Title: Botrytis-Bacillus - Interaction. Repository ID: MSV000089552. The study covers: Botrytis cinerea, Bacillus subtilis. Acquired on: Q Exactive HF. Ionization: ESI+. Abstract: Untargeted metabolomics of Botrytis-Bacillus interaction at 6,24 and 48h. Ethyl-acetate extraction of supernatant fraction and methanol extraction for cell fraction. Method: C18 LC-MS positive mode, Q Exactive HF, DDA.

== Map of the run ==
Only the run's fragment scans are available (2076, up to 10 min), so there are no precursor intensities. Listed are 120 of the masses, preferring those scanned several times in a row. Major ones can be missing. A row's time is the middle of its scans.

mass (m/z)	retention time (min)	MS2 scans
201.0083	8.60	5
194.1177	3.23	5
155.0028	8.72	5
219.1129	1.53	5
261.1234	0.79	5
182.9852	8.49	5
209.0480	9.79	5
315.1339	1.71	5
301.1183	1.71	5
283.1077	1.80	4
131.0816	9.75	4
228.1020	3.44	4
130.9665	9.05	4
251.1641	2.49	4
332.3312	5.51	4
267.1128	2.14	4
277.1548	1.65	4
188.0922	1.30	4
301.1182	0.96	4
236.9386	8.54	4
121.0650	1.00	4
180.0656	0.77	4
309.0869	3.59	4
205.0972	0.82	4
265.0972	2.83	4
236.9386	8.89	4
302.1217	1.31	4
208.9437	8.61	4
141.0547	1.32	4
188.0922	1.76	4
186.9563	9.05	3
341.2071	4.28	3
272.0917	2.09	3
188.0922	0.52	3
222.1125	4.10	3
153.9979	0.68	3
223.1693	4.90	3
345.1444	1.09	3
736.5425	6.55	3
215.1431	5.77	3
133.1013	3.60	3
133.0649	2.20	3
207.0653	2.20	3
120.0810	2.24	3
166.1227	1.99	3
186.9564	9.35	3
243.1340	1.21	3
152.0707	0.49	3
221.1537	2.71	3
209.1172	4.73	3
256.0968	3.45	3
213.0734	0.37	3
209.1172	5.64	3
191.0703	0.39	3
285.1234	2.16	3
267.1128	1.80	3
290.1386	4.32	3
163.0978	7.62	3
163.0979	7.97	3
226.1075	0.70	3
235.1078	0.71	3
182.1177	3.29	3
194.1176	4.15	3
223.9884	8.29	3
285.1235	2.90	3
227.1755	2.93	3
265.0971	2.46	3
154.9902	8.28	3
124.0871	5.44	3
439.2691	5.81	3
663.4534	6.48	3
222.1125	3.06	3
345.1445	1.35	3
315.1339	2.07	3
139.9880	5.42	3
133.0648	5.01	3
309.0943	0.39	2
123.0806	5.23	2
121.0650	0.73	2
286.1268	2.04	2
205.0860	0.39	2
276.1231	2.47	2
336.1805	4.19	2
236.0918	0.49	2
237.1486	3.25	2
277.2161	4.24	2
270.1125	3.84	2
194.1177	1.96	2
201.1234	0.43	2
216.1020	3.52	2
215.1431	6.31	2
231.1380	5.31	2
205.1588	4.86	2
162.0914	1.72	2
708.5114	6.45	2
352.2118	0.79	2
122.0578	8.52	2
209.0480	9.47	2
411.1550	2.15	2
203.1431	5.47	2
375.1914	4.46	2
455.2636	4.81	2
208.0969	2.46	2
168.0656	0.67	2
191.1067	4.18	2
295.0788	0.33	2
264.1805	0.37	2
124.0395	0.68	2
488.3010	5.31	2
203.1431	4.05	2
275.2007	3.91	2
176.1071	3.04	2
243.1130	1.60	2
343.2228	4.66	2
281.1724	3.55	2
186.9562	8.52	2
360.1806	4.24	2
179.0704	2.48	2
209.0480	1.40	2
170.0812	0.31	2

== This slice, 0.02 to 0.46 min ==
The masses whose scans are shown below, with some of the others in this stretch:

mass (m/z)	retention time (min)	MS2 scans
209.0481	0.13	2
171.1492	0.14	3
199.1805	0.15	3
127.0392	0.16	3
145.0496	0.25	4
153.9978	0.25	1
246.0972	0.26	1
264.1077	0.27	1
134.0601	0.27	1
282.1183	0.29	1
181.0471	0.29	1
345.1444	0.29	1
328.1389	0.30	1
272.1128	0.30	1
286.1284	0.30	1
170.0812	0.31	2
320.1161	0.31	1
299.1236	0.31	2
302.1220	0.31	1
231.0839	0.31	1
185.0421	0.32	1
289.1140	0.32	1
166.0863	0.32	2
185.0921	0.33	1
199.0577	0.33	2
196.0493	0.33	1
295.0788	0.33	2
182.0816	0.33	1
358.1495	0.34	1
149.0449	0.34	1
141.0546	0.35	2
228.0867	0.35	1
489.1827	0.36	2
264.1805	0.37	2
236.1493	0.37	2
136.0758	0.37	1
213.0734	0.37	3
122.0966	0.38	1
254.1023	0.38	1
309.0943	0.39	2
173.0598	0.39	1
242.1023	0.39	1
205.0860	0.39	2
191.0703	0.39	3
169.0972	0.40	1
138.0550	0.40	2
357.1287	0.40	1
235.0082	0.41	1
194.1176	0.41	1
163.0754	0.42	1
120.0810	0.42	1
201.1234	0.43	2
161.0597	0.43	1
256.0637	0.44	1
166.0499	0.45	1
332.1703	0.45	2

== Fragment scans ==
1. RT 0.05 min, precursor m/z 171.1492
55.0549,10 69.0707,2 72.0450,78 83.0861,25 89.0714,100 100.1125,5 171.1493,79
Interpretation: Ion C9H19N2O+, likely [M+H]+ of C9H18N2O; structure open.
Candidates for C9H18N2O [M+H]+, with the chance of each:
- 3-Cyclohexyl-1,1-dimethylurea, CN(C)C(=O)NC1CCCCC1, p=28%
- something else, p=72%
Annotated peaks:
- 55.0549: C4H7+ (loss of C5H12N2O)
- 72.0450: C3H6NO+ (loss of C6H13N)
- 83.0861: C6H11+ (loss of C3H8N2O)
- 89.0714: C3H9N2O+ (loss of C6H10)
- 100.1125: C6H14N+ (loss of C3H5NO)
- 171.1493: C9H19N2O+ precursor

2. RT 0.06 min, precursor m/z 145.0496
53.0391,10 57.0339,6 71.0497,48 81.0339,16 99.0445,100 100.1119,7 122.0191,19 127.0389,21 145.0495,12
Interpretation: Composition C6H9O4+; not identified further. Possibly formed in the source.
Annotated peaks:
- 53.0391: C4H5+ (loss of C2H4O4)
- 57.0339: C3H5O+ (loss of C3H4O3)
- 71.0497: C4H7O+ (loss of C2H2O3)
- 81.0339: C5H5O+ (loss of CH2O2 + H2O)
- 99.0445: C5H7O2+ (loss of CH2O2)
- 127.0389: C6H7O3+ (loss of H2O)
- 145.0495: C6H9O4+ precursor

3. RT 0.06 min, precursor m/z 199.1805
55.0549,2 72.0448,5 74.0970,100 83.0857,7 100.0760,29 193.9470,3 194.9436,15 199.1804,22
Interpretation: Ion C11H23N2O+, likely [M+H]+ of C11H22N2O; structure open. Likely class: Organic carbonic acids and derivatives.
Candidates for C11H22N2O [M+H]+, with the chance of each:
- 3-cyclohexyl-1,1-diethylurea, CCN(CC)C(=O)NC1CCCCC1, p=20%
- something else, p=80%
Annotated peaks:
- 72.0448: C3H6NO+ (loss of C8H17N)
- 74.0970: C4H12N+ (loss of C7H11NO)
- 83.0857: C6H11+ (loss of C5H12N2O)
- 100.0760: C5H10NO+ (loss of C6H13N)
- 199.1804: C11H23N2O+ precursor

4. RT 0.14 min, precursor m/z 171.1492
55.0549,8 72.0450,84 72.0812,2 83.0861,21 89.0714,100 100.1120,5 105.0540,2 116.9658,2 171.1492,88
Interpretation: Ion C9H19N2O+, likely [M+H]+ of C9H18N2O; structure open.
Candidates for C9H18N2O [M+H]+, with the chance of each:
- 3-Cyclohexyl-1,1-dimethylurea, CN(C)C(=O)NC1CCCCC1, p=28%
- something else, p=72%
Annotated peaks:
- 55.0549: C4H7+ (loss of C5H12N2O)
- 72.0450: C3H6NO+ (loss of C6H13N)
- 83.0861: C6H11+ (loss of C3H8N2O)
- 89.0714: C3H9N2O+ (loss of C6H10)
- 100.1120: C6H14N+ (loss of C3H5NO)
- 171.1492: C9H19N2O+ precursor

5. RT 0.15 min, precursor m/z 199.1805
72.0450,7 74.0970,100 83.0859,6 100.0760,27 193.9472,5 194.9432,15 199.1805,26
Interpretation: Ion C11H23N2O+, likely [M+H]+ of C11H22N2O; structure open. Likely class: Organic carbonic acids and derivatives.
Candidates for C11H22N2O [M+H]+, with the chance of each:
- 3-cyclohexyl-1,1-diethylurea, CCN(CC)C(=O)NC1CCCCC1, p=20%
- something else, p=80%
Annotated peaks:
- 72.0450: C3H6NO+ (loss of C8H17N)
- 74.0970: C4H12N+ (loss of C7H11NO)
- 83.0859: C6H11+ (loss of C5H12N2O)
- 100.0760: C5H10NO+ (loss of C6H13N)
- 199.1805: C11H23N2O+ precursor

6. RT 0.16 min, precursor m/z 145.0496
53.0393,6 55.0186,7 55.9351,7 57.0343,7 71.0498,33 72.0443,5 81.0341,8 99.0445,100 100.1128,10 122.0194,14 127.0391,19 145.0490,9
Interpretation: Composition C6H9O4+; not identified further. Possibly formed in the source.
Annotated peaks:
- 53.0393: C4H5+ (loss of C2H4O4)
- 55.0186: C3H3O+ (loss of C3H6O3)
- 57.0343: C3H5O+ (loss of C3H4O3)
- 71.0498: C4H7O+ (loss of C2H2O3)
- 81.0341: C5H5O+ (loss of CH2O2 + H2O)
- 99.0445: C5H7O2+ (loss of CH2O2)
- 127.0391: C6H7O3+ (loss of H2O)
- 145.0490: C6H9O4+ precursor

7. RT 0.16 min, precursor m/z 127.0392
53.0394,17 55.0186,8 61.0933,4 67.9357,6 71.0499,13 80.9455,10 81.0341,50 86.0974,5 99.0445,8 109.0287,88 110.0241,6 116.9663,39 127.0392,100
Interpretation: Composition C6H7O3+; not identified further.
Annotated peaks:
- 53.0394: C4H5+ (loss of C2H2O3)
- 55.0186: C3H3O+ (loss of C3H4O2)
- 71.0499: C4H7O+ (loss of C2O2)
- 81.0341: C5H5O+ (loss of CH2O2)
- 99.0445: C5H7O2+ (loss of CO)
- 109.0287: C6H5O2+ (loss of H2O)
- 127.0392: C6H7O3+ precursor

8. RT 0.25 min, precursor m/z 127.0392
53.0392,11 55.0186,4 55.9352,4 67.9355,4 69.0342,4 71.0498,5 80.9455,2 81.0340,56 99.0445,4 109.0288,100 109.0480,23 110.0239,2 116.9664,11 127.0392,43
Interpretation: Composition C6H7O3+; not identified further.
Annotated peaks:
- 53.0392: C4H5+ (loss of C2H2O3)
- 69.0342: C4H5O+ (loss of C2H2O2)
- 71.0498: C4H7O+ (loss of C2O2)
- 81.0340: C5H5O+ (loss of CH2O2)
- 99.0445: C5H7O2+ (loss of CO)
- 109.0288: C6H5O2+ (loss of H2O)
- 127.0392: C6H7O3+ precursor

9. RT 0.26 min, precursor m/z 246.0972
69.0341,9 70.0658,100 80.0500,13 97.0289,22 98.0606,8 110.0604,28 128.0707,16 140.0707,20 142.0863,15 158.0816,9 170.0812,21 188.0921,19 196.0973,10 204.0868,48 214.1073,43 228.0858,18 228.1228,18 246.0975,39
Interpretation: Composition C10H16NO6+; not identified further.
Annotated peaks:
- 69.0341: C4H5O+ (loss of C6H11NO5)
- 70.0658: C4H8N+ (loss of C6H8O6)
- 80.0500: C5H6N+ (loss of C5H10O6)
- 97.0289: C5H5O2+ (loss of C5H11NO4)
- 98.0606: C5H8NO+ (loss of C5H8O5)
- 110.0604: C6H8NO+ (loss of C4H8O5)
- 128.0707: C6H10NO2+ (loss of C4H6O4)
- 140.0707: C7H10NO2+ (loss of C3H6O4)
- 142.0863: C7H12NO2+ (loss of C3H4O4)
- 158.0816: C7H12NO3+ (loss of C3H4O3)
- 170.0812: C8H12NO3+ (loss of C2H4O3)
- 188.0921: C8H14NO4+ (loss of C2H2O2)
- 204.0868: C8H14NO5+ (loss of C2H2O)
- 246.0975: C10H16NO6+ precursor

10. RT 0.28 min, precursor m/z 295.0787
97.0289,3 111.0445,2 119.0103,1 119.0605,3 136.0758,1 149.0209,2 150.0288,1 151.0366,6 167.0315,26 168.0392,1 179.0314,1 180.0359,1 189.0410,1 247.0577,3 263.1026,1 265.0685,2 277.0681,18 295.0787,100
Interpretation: Ion C12H16NaO7+, likely [M+Na]+ of C12H16O7; structure open.
Annotated peaks:
- 97.0289: C5H5O2+ (loss of C7H11NaO5)
- 111.0445: C6H7O2+ (loss of C6H9NaO5)
- 149.0209: C6H6NaO3+ (loss of C6H10O4)
- 151.0366: C6H8NaO3+ (loss of C6H8O4)
- 167.0315: C6H8NaO4+ (loss of C6H8O3)
- 247.0577: C11H12NaO5+ (loss of CH4O2)
- 265.0685: C11H14NaO6+ (loss of CH2O)
- 277.0681: C12H14NaO6+ (loss of H2O)
- 295.0787: C12H16NaO7+ precursor

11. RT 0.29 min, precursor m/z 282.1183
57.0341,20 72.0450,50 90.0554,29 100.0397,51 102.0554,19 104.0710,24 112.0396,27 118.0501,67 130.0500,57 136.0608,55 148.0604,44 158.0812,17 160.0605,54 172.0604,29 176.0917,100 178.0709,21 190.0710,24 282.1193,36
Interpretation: Ion C10H20NO8+, likely [M+H]+ of C10H19NO8; structure open.
Annotated peaks:
- 57.0341: C3H5O+
- 72.0450: C3H6NO+
- 90.0554: C3H8NO2+ (loss of C7H12O6)
- 100.0397: C4H6NO2+ (loss of C6H14O6)
- 102.0554: C4H8NO2+ (loss of C6H12O6)
- 104.0710: C4H10NO2+ (loss of C6H10O6)
- 112.0396: C5H6NO2+
- 118.0501: C4H8NO3+ (loss of C6H12O5)
- 130.0500: C5H8NO3+ (loss of C5H12O5)
- 136.0608: C4H10NO4+ (loss of C6H10O4)
- 148.0604: C5H10NO4+ (loss of C5H10O4)
- 158.0812: C7H12NO3+ (loss of C3H8O5)
- 160.0605: C6H10NO4+ (loss of C4H10O4)
- 172.0604: C7H10NO4+
- 176.0917: C7H14NO4+ (loss of C3H6O4)
- 178.0709: C6H12NO5+ (loss of C4H8O3)
- 190.0710: C7H12NO5+ (loss of C3H8O3)
- 282.1193: C10H20NO8+ precursor

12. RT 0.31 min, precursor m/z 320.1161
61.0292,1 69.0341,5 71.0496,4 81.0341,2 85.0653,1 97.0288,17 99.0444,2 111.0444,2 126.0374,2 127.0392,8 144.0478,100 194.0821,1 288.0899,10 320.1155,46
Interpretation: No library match. Formula candidates: C13H22NO6S+, score 0.87. If C13H22NO6S+: peaks explained: 288.0899 C12H18NO5S+, 144.0478 C6H10NOS+, 127.0392 C6H7O3+, 97.0288 C5H5O2+, 69.0341 C4H5O+. Losses from the precursor: CH4O to 288.0899.

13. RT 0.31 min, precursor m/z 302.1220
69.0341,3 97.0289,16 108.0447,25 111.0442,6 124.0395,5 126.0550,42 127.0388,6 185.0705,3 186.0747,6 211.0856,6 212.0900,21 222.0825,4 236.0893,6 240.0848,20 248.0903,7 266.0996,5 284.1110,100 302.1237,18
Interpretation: Ion C11H21NNaO7+, likely [M+Na]+ of C11H21NO7; structure open. This scan alone may not settle the call.
Candidates for C11H21NO7 [M+Na]+, with the chance of each:
- CC(C)C(NC(C=O)C(O)C(O)C(O)CO)C(=O)O, p=11%
- CC(C)C(NC1OC(CO)C(O)C(O)C1O)C(=O)O, p=6%
- something else, p=83%
Annotated peaks:
- 97.0289: C5H5O2+
- 108.0447: C6H6NO+
- 111.0442: C6H7O2+
- 124.0395: C6H6NO2+
- 126.0550: C6H8NO2+
- 127.0388: C6H7O3+
- 186.0747: C6H13NNaO4+ (loss of C5H8O3)
- 212.0900: C8H15NNaO4+ (loss of C3H6O3)
- 240.0848: C9H15NNaO5+ (loss of C2H6O2)
- 284.1110: C11H19NNaO6+ (loss of H2O)
- 302.1237: C11H21NNaO7+ precursor

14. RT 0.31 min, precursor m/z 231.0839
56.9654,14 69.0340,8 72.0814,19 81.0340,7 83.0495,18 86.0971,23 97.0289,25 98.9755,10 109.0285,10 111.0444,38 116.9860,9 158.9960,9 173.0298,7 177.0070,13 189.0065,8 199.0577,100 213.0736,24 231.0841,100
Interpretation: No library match. Formula: undetermined. Losses from the precursor: H2O to 213.0736, CH4O to 199.0577. By mass alone: 81.0340 C5H5O+, 69.0340 C4H5O+.

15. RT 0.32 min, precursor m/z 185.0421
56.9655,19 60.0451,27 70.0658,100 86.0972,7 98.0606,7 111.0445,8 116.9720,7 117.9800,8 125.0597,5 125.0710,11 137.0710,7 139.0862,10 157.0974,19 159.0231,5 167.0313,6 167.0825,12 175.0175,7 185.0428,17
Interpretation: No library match. Formula: undetermined.

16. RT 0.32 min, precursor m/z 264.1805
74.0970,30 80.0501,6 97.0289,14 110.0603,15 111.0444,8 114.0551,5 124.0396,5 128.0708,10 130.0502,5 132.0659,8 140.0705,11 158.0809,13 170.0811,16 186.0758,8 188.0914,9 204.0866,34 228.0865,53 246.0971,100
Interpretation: Tentative composition C12H26NO5+. This scan alone may not settle the call. Much of the strong signal is not assigned to this ion.

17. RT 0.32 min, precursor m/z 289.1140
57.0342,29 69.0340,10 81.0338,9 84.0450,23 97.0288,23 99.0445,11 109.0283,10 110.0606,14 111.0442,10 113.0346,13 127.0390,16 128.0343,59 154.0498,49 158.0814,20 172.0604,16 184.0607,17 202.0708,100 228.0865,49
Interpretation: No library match. Formula: undetermined. By mass alone: 158.0814 C7H12NO3+, 154.0498 C7H8NO3+, 128.0343 C5H6NO3+, 127.0390 C6H7O3+, 113.0346 C4H5N2O2+, 111.0442 C6H7O2+, 110.0606 C6H8NO+, 109.0283 C6H5O2+, 84.0450 C4H6NO+, 81.0338 C5H5O+, 69.0340 C4H5O+.

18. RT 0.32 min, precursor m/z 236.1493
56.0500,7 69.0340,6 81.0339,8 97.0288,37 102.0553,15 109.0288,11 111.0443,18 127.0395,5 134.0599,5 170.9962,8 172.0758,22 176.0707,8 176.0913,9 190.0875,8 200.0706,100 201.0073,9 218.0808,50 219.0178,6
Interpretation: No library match. Formula: undetermined. By mass alone: 102.0553 C4H8NO2+, 56.0500 C3H6N+.

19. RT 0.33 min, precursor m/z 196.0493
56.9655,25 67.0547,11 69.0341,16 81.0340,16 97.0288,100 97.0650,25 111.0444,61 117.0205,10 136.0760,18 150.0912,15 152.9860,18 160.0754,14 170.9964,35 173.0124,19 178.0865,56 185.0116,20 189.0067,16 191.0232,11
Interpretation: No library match. Formula: undetermined.

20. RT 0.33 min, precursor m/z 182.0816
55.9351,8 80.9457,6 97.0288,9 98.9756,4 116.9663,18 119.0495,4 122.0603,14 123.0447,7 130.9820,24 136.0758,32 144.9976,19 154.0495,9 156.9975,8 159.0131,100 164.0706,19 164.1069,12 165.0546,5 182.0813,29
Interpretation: Ion C9H12NO3+, likely [M+H]+ of C9H11NO3; structure open. Much of the strong signal is not assigned to this ion.

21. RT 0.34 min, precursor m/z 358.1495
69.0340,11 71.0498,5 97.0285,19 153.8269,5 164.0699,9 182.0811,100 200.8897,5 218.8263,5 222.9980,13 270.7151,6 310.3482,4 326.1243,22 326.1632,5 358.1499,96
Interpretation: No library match. Formula candidates: C16H24NO8+, score 0.70. If C16H24NO8+: assigned product ions: 326.1243 C15H20NO7+, 182.0811 C9H12NO3+, 97.0285 C5H5O2+, 71.0498 C4H7O+, 69.0340 C4H5O+. Losses from the precursor: CH4O to 326.1243.

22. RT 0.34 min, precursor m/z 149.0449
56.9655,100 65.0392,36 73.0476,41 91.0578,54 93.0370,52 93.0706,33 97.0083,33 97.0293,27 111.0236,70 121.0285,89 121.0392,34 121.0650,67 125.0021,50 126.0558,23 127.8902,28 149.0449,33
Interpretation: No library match. Formula: undetermined.

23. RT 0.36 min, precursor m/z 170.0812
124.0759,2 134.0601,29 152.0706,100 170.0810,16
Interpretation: Best structure, with high confidence: pyridoxine, Cc1ncc(CO)c(CO)c1O (C8H11NO3, [M+H]+).
Candidates for C8H11NO3 [M+H]+, with the chance of each:
- pyridoxine, Cc1ncc(CO)c(CO)c1O, p=91%
- something else, p=9%
Annotated peaks:
- 134.0601: C8H8NO+ (loss of 2 H2O)
- 152.0706: C8H10NO2+ (loss of H2O)
- 170.0810: C8H12NO3+ precursor

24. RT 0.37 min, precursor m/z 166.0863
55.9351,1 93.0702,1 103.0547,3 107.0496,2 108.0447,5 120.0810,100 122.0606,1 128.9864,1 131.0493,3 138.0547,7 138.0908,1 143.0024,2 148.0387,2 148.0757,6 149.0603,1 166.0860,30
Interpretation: Composition C9H12NO2+; not identified further.
Annotated peaks:
- 108.0447: C6H6NO+ (loss of C3H6O)
- 120.0810: C8H10N+ (loss of CH2O2)
- 138.0547: C7H8NO2+ (loss of C2H4)
- 148.0757: C9H10NO+ (loss of H2O)
- 166.0860: C9H12NO2+ precursor

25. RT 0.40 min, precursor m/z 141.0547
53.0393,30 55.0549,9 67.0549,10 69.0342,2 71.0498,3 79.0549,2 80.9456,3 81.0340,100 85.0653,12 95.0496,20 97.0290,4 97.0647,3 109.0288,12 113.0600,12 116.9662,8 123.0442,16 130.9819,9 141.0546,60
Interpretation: Ion C7H9O3+, likely [M+H]+ of C7H8O3; structure open.
Candidates for C7H8O3 [M+H]+, with the chance of each:
- COCc1ccc(C=O)o1, p=10%
- 4-methoxycyclohex-4-ene-1,2-dione, COC1=CCC(=O)C(=O)C1, p=4%
- 4-methoxycyclohex-4-ene-1,3-dione, COC1=CCC(=O)CC1=O, p=3%
- something else, p=83%
Annotated peaks:
- 53.0393: C4H5+ (loss of C3H4O3)
- 55.0549: C4H7+ (loss of C3H2O3)
- 67.0549: C5H7+ (loss of C2H2O3)
- 81.0340: C5H5O+ (loss of C2H4O2)
- 85.0653: C5H9O+ (loss of C2O2)
- 95.0496: C6H7O+ (loss of CH2O2)
- 97.0290: C5H5O2+ (loss of C2H4O)
- 109.0288: C6H5O2+ (loss of CH4O)
- 113.0600: C6H9O2+ (loss of CO)
- 123.0442: C7H7O2+ (loss of H2O)
- 141.0546: C7H9O3+ precursor

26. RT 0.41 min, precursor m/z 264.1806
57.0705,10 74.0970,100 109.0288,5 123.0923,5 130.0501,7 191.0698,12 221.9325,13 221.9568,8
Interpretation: Composition C12H26NO5+; not identified further.
Annotated peaks:
- 57.0705: C4H9+
- 74.0970: C4H12N+ (loss of C8H14O5)
- 109.0288: C6H5O2+
- 130.0501: C5H8NO3+

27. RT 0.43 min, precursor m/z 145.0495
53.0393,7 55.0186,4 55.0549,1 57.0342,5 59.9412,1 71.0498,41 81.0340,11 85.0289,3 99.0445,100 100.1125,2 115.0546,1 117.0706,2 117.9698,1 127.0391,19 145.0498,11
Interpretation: Composition C6H9O4+; not identified further. Possibly formed in the source.
Annotated peaks:
- 53.0393: C4H5+ (loss of C2H4O4)
- 57.0342: C3H5O+ (loss of C3H4O3)
- 71.0498: C4H7O+ (loss of C2H2O3)
- 81.0340: C5H5O+ (loss of CH2O2 + H2O)
- 99.0445: C5H7O2+ (loss of CH2O2)
- 127.0391: C6H7O3+ (loss of H2O)
- 145.0498: C6H9O4+ precursor

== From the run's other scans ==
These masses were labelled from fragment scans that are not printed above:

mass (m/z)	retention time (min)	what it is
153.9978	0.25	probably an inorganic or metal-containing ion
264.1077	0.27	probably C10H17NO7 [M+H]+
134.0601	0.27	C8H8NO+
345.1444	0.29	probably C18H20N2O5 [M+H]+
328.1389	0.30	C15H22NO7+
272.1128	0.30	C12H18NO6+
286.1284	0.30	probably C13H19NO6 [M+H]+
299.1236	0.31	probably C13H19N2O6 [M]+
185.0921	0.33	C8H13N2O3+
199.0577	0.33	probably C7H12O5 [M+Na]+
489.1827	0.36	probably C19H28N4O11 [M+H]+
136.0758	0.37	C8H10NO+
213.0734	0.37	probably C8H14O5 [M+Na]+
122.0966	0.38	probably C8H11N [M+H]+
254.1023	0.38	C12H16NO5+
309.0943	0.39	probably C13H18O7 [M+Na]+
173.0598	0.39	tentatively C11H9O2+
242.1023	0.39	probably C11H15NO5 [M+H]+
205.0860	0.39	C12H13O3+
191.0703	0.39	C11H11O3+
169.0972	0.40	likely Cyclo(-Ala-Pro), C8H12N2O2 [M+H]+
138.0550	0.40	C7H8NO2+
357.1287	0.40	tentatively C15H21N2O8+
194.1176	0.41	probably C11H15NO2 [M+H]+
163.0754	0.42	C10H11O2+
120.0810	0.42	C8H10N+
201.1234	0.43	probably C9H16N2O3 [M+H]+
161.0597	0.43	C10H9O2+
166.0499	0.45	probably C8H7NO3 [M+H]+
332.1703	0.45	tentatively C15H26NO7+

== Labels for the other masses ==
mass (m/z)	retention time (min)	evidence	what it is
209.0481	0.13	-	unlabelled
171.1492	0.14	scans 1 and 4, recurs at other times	probably C9H18N2O [M+H]+ (perhaps background, or a peak's tail)
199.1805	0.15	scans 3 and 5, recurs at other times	probably C11H22N2O [M+H]+ (perhaps background, or a peak's tail)
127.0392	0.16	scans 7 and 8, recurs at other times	C6H7O3+ (perhaps background, or a peak's tail)
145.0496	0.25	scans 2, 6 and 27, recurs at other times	C6H9O4+ (perhaps background, or a peak's tail)
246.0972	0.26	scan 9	C10H16NO6+
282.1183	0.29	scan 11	probably C10H19NO8 [M+H]+
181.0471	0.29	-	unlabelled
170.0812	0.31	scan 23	pyridoxine, C8H11NO3 [M+H]+
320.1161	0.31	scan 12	unlabelled
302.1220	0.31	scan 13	probably C11H21NO7 [M+Na]+
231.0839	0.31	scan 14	unlabelled
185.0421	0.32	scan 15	unlabelled
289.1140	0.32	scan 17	unlabelled
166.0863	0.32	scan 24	C9H12NO2+
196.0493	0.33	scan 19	unlabelled
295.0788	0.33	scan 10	probably C12H16O7 [M+Na]+
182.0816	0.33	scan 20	probably C9H11NO3 [M+H]+ (the spectrum may be mixed)
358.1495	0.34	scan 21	unlabelled
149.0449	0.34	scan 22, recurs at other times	unlabelled (perhaps background, or a peak's tail)
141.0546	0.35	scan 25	probably C7H8O3 [M+H]+
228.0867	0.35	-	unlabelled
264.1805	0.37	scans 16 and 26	tentatively C12H26NO5+ (the spectrum may be mixed)
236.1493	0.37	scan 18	unlabelled
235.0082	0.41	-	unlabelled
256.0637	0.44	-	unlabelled